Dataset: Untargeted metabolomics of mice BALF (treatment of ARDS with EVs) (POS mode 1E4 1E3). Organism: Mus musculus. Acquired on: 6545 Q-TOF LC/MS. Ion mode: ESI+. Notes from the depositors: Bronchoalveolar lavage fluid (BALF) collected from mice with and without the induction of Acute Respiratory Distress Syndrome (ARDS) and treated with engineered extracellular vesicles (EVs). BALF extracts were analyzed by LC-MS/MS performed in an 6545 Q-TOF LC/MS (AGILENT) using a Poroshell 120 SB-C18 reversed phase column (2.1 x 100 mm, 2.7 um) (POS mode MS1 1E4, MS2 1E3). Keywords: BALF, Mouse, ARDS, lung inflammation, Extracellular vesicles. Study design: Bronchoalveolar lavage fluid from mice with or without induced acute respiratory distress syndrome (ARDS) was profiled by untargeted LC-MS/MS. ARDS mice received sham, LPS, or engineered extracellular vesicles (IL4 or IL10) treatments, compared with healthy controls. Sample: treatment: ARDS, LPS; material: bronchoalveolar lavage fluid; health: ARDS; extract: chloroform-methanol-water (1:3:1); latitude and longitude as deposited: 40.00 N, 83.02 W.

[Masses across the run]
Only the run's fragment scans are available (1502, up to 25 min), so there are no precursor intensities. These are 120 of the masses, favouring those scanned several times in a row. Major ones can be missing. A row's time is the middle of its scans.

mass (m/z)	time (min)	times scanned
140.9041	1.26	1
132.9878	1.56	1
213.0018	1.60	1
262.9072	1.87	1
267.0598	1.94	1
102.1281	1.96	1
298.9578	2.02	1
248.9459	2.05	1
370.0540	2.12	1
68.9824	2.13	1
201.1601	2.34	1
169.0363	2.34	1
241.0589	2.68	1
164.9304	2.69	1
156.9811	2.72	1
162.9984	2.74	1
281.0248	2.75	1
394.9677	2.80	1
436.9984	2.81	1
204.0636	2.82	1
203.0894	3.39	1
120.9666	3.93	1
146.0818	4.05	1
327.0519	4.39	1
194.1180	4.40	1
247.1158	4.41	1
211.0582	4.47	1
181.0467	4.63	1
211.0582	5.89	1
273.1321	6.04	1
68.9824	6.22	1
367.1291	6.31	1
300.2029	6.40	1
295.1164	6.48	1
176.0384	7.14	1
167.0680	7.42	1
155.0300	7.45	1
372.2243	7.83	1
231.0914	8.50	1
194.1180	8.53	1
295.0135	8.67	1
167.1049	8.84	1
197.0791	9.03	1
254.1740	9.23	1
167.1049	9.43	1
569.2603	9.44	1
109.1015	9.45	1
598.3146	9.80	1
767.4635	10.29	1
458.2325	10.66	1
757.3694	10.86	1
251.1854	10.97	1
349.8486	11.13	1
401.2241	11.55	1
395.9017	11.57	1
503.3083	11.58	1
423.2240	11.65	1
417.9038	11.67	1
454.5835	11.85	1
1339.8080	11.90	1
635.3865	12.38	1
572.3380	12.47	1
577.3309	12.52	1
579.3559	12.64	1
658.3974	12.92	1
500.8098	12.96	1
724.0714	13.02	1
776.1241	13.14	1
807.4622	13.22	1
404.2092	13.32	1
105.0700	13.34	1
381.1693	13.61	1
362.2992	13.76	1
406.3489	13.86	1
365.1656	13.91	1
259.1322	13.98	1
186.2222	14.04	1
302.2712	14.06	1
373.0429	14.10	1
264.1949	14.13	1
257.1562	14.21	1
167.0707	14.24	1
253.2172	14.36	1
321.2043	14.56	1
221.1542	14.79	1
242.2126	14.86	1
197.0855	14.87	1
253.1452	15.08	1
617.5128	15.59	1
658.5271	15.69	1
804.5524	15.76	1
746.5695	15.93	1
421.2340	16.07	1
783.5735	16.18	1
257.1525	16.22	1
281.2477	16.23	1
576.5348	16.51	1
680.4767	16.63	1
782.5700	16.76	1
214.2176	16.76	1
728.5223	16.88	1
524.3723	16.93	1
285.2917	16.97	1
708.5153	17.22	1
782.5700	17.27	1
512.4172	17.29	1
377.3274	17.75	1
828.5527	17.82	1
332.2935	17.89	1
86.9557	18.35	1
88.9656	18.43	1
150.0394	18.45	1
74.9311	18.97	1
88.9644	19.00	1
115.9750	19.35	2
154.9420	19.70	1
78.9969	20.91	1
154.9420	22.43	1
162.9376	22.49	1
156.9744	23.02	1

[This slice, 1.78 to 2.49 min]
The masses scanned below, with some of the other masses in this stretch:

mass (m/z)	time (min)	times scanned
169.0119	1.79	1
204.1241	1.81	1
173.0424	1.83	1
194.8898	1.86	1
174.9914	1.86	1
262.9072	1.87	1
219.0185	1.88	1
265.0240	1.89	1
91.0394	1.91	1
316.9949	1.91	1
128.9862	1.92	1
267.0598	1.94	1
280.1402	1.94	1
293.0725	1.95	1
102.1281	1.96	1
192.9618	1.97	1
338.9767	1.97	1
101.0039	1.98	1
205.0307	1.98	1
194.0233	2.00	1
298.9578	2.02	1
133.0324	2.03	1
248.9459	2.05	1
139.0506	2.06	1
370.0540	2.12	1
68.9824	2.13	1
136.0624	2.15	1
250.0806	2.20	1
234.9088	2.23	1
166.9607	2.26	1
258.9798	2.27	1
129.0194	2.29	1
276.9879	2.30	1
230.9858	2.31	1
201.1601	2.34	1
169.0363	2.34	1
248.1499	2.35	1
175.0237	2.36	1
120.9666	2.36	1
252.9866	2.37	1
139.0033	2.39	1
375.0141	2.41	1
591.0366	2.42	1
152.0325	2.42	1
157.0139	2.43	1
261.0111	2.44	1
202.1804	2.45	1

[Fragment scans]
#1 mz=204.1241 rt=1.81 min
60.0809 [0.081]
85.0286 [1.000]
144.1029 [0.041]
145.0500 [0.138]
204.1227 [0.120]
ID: Composition C9H18NO4+; not identified further.
Fragment ions: 60.0809: C3H10N+ loss of C6H8O4; 85.0286: C4H5O2+ loss of C5H13NO2; 144.1029: C7H14NO2+ loss of C2H4O2; 145.0500: C6H9O4+ loss of C3H9N; 204.1227: C9H18NO4+ precursor

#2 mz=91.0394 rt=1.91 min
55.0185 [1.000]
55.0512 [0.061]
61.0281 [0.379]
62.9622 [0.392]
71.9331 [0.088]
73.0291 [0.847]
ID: C3H7O3+; most likely C3H6O3 as [M+H]+. No structure assigned.
Fragment ions: 55.0185: C3H3O+ loss of 2 H2O; 61.0281: C2H5O2+ loss of CH2O; 73.0291: C3H5O2+ loss of H2O
Possible structures for C3H6O3 [M+H]+ (probability): Lactic acid, CC(O)C(=O)O (0.09); 3-hydroxypropionic acid, O=C(O)CCO (0.05); Glyceraldehyde, O=CC(O)CO (0.05); cyclopropane-1,2,3-triol, OC1C(O)C1O (in silico) (0.03); not listed (0.78)

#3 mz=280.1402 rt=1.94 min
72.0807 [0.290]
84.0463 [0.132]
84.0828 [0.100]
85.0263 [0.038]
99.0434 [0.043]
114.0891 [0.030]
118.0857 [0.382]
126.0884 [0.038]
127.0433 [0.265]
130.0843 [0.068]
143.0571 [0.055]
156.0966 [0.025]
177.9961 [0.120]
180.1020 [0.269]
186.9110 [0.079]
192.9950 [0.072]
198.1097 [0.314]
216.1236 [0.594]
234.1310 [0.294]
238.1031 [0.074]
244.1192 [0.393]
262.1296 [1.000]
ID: C11H22NO7+; most likely C11H21NO7 as [M+H]+. No structure assigned.
Fragment ions: 72.0807: C4H10N+; 99.0434: C5H7O2+ loss of C6H15NO5; 118.0857: C5H12NO2+ loss of C6H10O5; 180.1020: C10H14NO2+; 216.1236: C10H18NO4+ loss of CH2O2 + H2O; 244.1192: C11H18NO5+ loss of 2 H2O; 262.1296: C11H20NO6+ loss of H2O
Possible structures for C11H21NO7 [M+H]+ (probability): CC(C)C(NCC(=O)C(O)C(O)C(O)CO)C(=O)O (0.12); N-(1-Deoxy-1-fructosyl)valine, CC(C)C(NCC1(O)OC(CO)C(O)C1O)C(=O)O (0.08); N-(1-deoxy-fructopyranos-1-yl)-valine betaine, CC(C)C(NCC1(O)OCC(O)C(O)C1O)C(=O)O (0.06); CC(C)C(NC(C=O)C(O)C(O)C(O)CO)C(=O)O (0.05); not listed (0.69)

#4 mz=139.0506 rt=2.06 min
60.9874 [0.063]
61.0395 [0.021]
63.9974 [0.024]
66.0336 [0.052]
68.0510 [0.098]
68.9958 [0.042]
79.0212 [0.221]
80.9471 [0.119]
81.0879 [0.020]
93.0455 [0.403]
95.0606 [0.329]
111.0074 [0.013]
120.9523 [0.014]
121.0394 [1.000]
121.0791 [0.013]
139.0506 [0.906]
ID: Neutral formula C6H6N2O2 ([M+H]+); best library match Urocanic acid, SMILES O=C(O)C=Cc1c[nH]cn1.
Fragment ions: 66.0336: C4H4N+ loss of C2H3NO2; 93.0455: C5H5N2+ loss of CH2O2; 95.0606: C5H7N2+ loss of CO2; 121.0394: C6H5N2O+ loss of H2O; 139.0506: C6H7N2O2+ precursor

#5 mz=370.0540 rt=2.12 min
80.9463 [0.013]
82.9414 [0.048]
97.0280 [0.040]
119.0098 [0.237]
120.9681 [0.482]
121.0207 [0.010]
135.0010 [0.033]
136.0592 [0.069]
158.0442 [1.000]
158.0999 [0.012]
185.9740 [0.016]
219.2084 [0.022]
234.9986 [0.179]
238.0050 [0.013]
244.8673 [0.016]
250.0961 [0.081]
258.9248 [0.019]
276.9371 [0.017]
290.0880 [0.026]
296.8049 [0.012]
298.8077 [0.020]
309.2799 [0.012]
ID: Level 2: adenosine 5'-monophosphate | C10H14N5O7P | [M+Na]+ | Nc1ncnc2c1ncn2C1OC(COP(=O)(O)O)C(O)C1O.
Fragment ions: 97.0280: C5H5O2+; 120.9681: C2H2O4P+

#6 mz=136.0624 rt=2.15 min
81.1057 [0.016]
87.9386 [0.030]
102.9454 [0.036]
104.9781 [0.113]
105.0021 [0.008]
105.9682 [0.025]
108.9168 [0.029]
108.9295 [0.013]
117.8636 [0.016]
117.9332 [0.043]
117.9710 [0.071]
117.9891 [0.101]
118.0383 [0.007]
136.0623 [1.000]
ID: Best ion formula, uncertain: C5H6N5+. A better scan would help confirm this.

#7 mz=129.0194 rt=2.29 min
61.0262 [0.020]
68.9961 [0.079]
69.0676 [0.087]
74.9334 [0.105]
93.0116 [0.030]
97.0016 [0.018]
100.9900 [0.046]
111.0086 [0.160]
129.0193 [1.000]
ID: Best ion formula, uncertain: C5H5O4+. A better scan would help confirm this.

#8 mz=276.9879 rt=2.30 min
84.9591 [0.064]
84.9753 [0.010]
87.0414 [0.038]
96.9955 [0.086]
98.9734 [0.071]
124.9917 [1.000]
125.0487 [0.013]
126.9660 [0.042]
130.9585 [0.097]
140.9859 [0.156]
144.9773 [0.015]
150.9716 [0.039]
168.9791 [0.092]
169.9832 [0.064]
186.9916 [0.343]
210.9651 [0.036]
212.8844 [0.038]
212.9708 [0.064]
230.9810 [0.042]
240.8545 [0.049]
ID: Reads as inorganic or metal-containing ion.

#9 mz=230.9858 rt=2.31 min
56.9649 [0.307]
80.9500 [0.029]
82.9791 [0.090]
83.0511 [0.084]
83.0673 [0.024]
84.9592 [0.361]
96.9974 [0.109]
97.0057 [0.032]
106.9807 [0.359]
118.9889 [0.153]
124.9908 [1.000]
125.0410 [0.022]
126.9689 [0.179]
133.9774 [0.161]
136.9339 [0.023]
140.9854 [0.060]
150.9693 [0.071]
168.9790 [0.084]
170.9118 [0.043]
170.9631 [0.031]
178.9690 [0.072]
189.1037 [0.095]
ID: Reads as inorganic or metal-containing ion. A better scan would help confirm this.

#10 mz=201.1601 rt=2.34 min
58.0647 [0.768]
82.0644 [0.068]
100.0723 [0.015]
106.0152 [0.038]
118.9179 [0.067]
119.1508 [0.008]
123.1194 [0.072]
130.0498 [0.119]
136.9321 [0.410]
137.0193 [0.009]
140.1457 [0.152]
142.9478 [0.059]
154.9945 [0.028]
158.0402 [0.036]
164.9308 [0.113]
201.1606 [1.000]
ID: Best ion formula, uncertain: C10H21N2O2+.

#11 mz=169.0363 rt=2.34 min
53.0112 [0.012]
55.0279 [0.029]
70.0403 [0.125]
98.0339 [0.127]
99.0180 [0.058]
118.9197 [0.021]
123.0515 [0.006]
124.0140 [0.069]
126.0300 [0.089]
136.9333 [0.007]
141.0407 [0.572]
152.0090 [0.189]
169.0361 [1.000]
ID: Uric acid, C5H4N4O3, [M+H]+, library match (level 2). SMILES O=c1[nH]c(=O)c2[nH]c(=O)[nH]c2[nH]1.
Fragment ions: 98.0339: C3H4N3O+ loss of C2HNO2; 124.0140: C4H2N3O2+ loss of CH3NO; 126.0300: C4H4N3O2+ loss of HNCO; 141.0407: C4H5N4O2+ loss of CO; 169.0361: C5H5N4O3+ precursor

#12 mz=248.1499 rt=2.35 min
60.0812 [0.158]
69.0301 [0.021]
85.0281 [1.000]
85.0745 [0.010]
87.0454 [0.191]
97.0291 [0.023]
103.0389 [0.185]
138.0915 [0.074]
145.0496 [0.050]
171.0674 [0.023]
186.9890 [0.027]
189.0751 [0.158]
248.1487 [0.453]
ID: Lipid: CAR 4:0;O (C11H21NO5, [M+H]+). Only the carbons, unsaturation and extra oxygens of the chain are known.
Fragment ions: 60.0812: C3H10N+ loss of C8H12O5; 85.0281: C4H5O2+ loss of C7H17NO3; 87.0454: C4H7O2+ loss of C7H15NO3; 103.0389: C4H7O3+ loss of C7H15NO2; 138.0915: C8H12NO+; 145.0496: C6H9O4+ loss of C5H13NO; 189.0751: C8H13O5+ loss of C3H9N; 248.1487: C11H22NO5+ precursor

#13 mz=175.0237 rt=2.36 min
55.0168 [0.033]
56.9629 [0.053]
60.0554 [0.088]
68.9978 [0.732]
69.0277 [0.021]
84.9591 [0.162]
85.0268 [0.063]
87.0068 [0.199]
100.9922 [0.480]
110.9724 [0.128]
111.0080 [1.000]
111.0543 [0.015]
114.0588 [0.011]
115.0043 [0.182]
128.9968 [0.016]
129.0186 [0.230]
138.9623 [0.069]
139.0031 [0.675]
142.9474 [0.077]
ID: C6H7O6+; most likely C6H6O6 as [M+H]+. No structure assigned.
Fragment ions: 68.9978: C3HO2+ loss of C3H6O4; 87.0068: C3H3O3+ loss of C3H4O3; 111.0080: C5H3O3+ loss of CH2O2 + H2O; 129.0186: C5H5O4+ loss of CH2O2
Possible structures (probability): 3,4-dihydroxyhexa-2,4-dienedioic acid, O=C(O)C=C(O)C(O)=CC(=O)O as [M+H]+ (0.17); Citric acid, O=C(O)CC(O)(CC(=O)O)C(=O)O as [M+H-H2O]+ (0.10); Aconitic acid, O=C(O)C=C(CC(=O)O)C(=O)O as [M+H]+ (0.09); 2,4-dioxohexanedioic acid, O=C(O)CC(=O)CC(=O)C(=O)O as [M+H]+ (in silico) (0.03); not listed (0.61)

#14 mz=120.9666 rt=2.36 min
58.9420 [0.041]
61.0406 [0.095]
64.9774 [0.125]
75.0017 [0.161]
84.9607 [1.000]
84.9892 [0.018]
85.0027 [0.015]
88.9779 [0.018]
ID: Reads as inorganic or metal-containing ion. A better scan would help confirm this.

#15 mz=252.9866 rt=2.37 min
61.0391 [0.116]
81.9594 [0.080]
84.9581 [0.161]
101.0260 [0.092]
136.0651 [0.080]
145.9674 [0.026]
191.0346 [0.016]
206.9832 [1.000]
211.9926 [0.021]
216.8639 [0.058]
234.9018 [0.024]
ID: Reads as inorganic or metal-containing ion.

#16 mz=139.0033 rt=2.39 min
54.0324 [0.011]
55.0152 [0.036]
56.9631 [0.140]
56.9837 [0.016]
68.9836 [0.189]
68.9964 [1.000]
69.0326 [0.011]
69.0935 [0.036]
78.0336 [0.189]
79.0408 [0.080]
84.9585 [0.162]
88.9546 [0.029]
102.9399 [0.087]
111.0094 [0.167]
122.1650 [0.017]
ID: Elutes with scan 13, and the two masses fit one molecule, C6H6O6, as [M+H]+ there and [M+H-2H2O]+ here. That would make the ion C6H3O4+.
Fragment ions: 68.9964: C3HO2+ loss of C3H2O2
Possible structures for C6H2O4 [M+H]+ (probability): 3,7-dioxatricyclo[4.1.1.02,4]octa-1,4,6(8)-triene-5,8-diol, Oc1c2c(O)c3c(c1O2)O3 (0.14); not listed (0.86)

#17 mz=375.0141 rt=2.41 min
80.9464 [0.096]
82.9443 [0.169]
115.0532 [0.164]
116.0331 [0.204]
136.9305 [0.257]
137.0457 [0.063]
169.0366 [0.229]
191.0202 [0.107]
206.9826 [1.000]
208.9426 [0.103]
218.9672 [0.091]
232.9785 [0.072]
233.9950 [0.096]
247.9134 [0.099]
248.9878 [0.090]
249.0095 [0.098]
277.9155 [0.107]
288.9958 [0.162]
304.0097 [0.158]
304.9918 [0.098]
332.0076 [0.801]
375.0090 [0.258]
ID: Precursor loses HNCO to 332.0076. No confident formula. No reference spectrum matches.

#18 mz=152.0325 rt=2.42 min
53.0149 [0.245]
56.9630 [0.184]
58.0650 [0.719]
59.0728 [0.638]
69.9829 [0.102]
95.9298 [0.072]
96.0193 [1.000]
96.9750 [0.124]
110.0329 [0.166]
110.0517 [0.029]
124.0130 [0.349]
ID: Best ion formula, uncertain: C5H7NNaO3+. Another ion of the same compound would help confirm this.

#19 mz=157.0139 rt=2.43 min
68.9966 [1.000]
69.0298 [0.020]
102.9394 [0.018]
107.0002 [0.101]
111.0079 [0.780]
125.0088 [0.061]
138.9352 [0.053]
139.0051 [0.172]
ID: Elutes with scan 13, and together they fit one molecule, C6H6O6, as [M+H]+ there and [M+H-H2O]+ here. So this ion is probably C6H5O5+.
Fragment ions: 68.9966: C3HO2+ loss of C3H4O3; 111.0079: C5H3O3+ loss of CH2O2
Possible structures (probability): 2-hydroxy-6-oxopyran-4-carboxylic acid, O=C(O)c1cc(O)oc(=O)c1 as [M+H]+ (0.10); Citric acid, O=C(O)CC(O)(CC(=O)O)C(=O)O as [M+H-2H2O]+ (0.08); 4-hydroxy-6-oxopyran-3-carboxylic acid, O=C(O)c1coc(=O)cc1O as [M+H]+ (0.07); not listed (0.75)

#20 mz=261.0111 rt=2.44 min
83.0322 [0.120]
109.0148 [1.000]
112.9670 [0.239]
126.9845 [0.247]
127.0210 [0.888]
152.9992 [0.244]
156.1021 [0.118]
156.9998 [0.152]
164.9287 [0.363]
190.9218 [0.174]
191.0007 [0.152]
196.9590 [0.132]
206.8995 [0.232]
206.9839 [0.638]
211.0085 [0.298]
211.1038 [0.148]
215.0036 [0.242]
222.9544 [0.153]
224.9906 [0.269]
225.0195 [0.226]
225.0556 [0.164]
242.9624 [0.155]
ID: Precursor loses 2 H2O to 224.9906, CH2O2 to 215.0036. No confident formula. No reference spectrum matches.

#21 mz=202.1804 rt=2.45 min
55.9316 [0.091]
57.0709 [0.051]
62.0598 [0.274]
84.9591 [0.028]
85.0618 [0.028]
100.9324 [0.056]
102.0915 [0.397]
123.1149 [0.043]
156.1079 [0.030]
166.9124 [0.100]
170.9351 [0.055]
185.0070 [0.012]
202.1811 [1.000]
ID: Tentatively 4-Hydroxy-1-(2-hydroxyethyl)-2,2,6,6-tetramethylpiperidine, CC1(C)CC(O)CC(C)(C)N1CCO (C11H23NO2, [M+H]+). Class: Piperidines. A better scan would help confirm this.
Fragment ions: 57.0709: C4H9+ loss of C7H15NO2; 62.0598: C2H8NO+ loss of C9H16O; 102.0915: C5H12NO+ loss of C6H12O; 202.1811: C11H24NO2+ precursor
Possible structures for C11H23NO2 [M+H]+ (probability): 4-Hydroxy-1-(2-hydroxyethyl)-2,2,6,6-tetramethylpiperidine, CC1(C)CC(O)CC(C)(C)N1CCO (0.68); 1-(2-hydroxyethyl)-2,2,5,5-tetramethylpiperidin-4-ol, CC1(C)CN(CCO)C(C)(C)CC1O (0.06); 1-(2-hydroxyethyl)-2,2,5,6-tetramethylpiperidin-4-ol, CC1C(O)CC(C)(C)N(CCO)C1C (0.04); not listed (0.22)

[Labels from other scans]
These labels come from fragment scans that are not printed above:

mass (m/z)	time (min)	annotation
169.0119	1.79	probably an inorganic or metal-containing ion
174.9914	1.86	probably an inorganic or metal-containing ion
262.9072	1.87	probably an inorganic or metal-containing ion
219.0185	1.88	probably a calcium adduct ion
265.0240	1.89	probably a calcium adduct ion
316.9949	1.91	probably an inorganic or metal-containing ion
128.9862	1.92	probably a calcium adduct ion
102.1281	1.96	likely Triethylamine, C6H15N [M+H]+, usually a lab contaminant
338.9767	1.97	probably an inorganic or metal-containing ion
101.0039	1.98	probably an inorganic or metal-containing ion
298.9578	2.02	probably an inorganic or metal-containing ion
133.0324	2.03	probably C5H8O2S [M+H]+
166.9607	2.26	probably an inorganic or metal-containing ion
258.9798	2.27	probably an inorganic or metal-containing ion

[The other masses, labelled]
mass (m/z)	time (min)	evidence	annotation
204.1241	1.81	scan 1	C9H18NO4+
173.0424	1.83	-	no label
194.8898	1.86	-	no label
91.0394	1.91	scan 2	probably C3H6O3 [M+H]+
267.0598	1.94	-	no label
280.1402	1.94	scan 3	probably C11H21NO7 [M+H]+
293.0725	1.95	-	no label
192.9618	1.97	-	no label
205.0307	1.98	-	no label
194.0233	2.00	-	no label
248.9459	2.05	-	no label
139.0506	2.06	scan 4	putatively Urocanic acid, C6H6N2O2 [M+H]+
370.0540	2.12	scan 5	putatively adenosine 5'-monophosphate, C10H14N5O7P [M+Na]+
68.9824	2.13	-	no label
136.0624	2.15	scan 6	tentatively C5H6N5+
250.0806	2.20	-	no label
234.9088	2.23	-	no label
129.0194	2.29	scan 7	tentatively C5H5O4+
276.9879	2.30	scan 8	probably an inorganic or metal-containing ion
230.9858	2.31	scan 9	probably an inorganic or metal-containing ion
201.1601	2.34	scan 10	tentatively C10H21N2O2+
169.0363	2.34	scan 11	putatively Uric acid, C5H4N4O3 [M+H]+
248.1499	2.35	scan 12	CAR 4:0;O, C11H21NO5 [M+H]+
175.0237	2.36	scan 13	probably C6H6O6 [M+H]+
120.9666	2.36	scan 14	probably an inorganic or metal-containing ion
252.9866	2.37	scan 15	probably an inorganic or metal-containing ion
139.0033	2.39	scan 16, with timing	probably [M+H-2H2O]+ of the molecule that gives 175.0237 (C6H6O6)
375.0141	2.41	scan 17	no label
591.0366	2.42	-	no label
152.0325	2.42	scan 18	tentatively C5H7NNaO3+
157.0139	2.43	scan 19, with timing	probably [M+H-H2O]+ of the molecule that gives 175.0237 (C6H6O6)
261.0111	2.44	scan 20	no label
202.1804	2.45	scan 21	tentatively 4-Hydroxy-1-(2-hydroxyethyl)-2,2,6,6-tetramethylpiperidine, C11H23NO2 [M+H]+, usually a lab contaminant

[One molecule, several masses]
- At 2.36 min, 3 masses probably come from one molecule, C6H6O6: 175.0237 [M+H]+, 157.0139 [M+H-H2O]+ and 139.0033 [M+H-2H2O]+.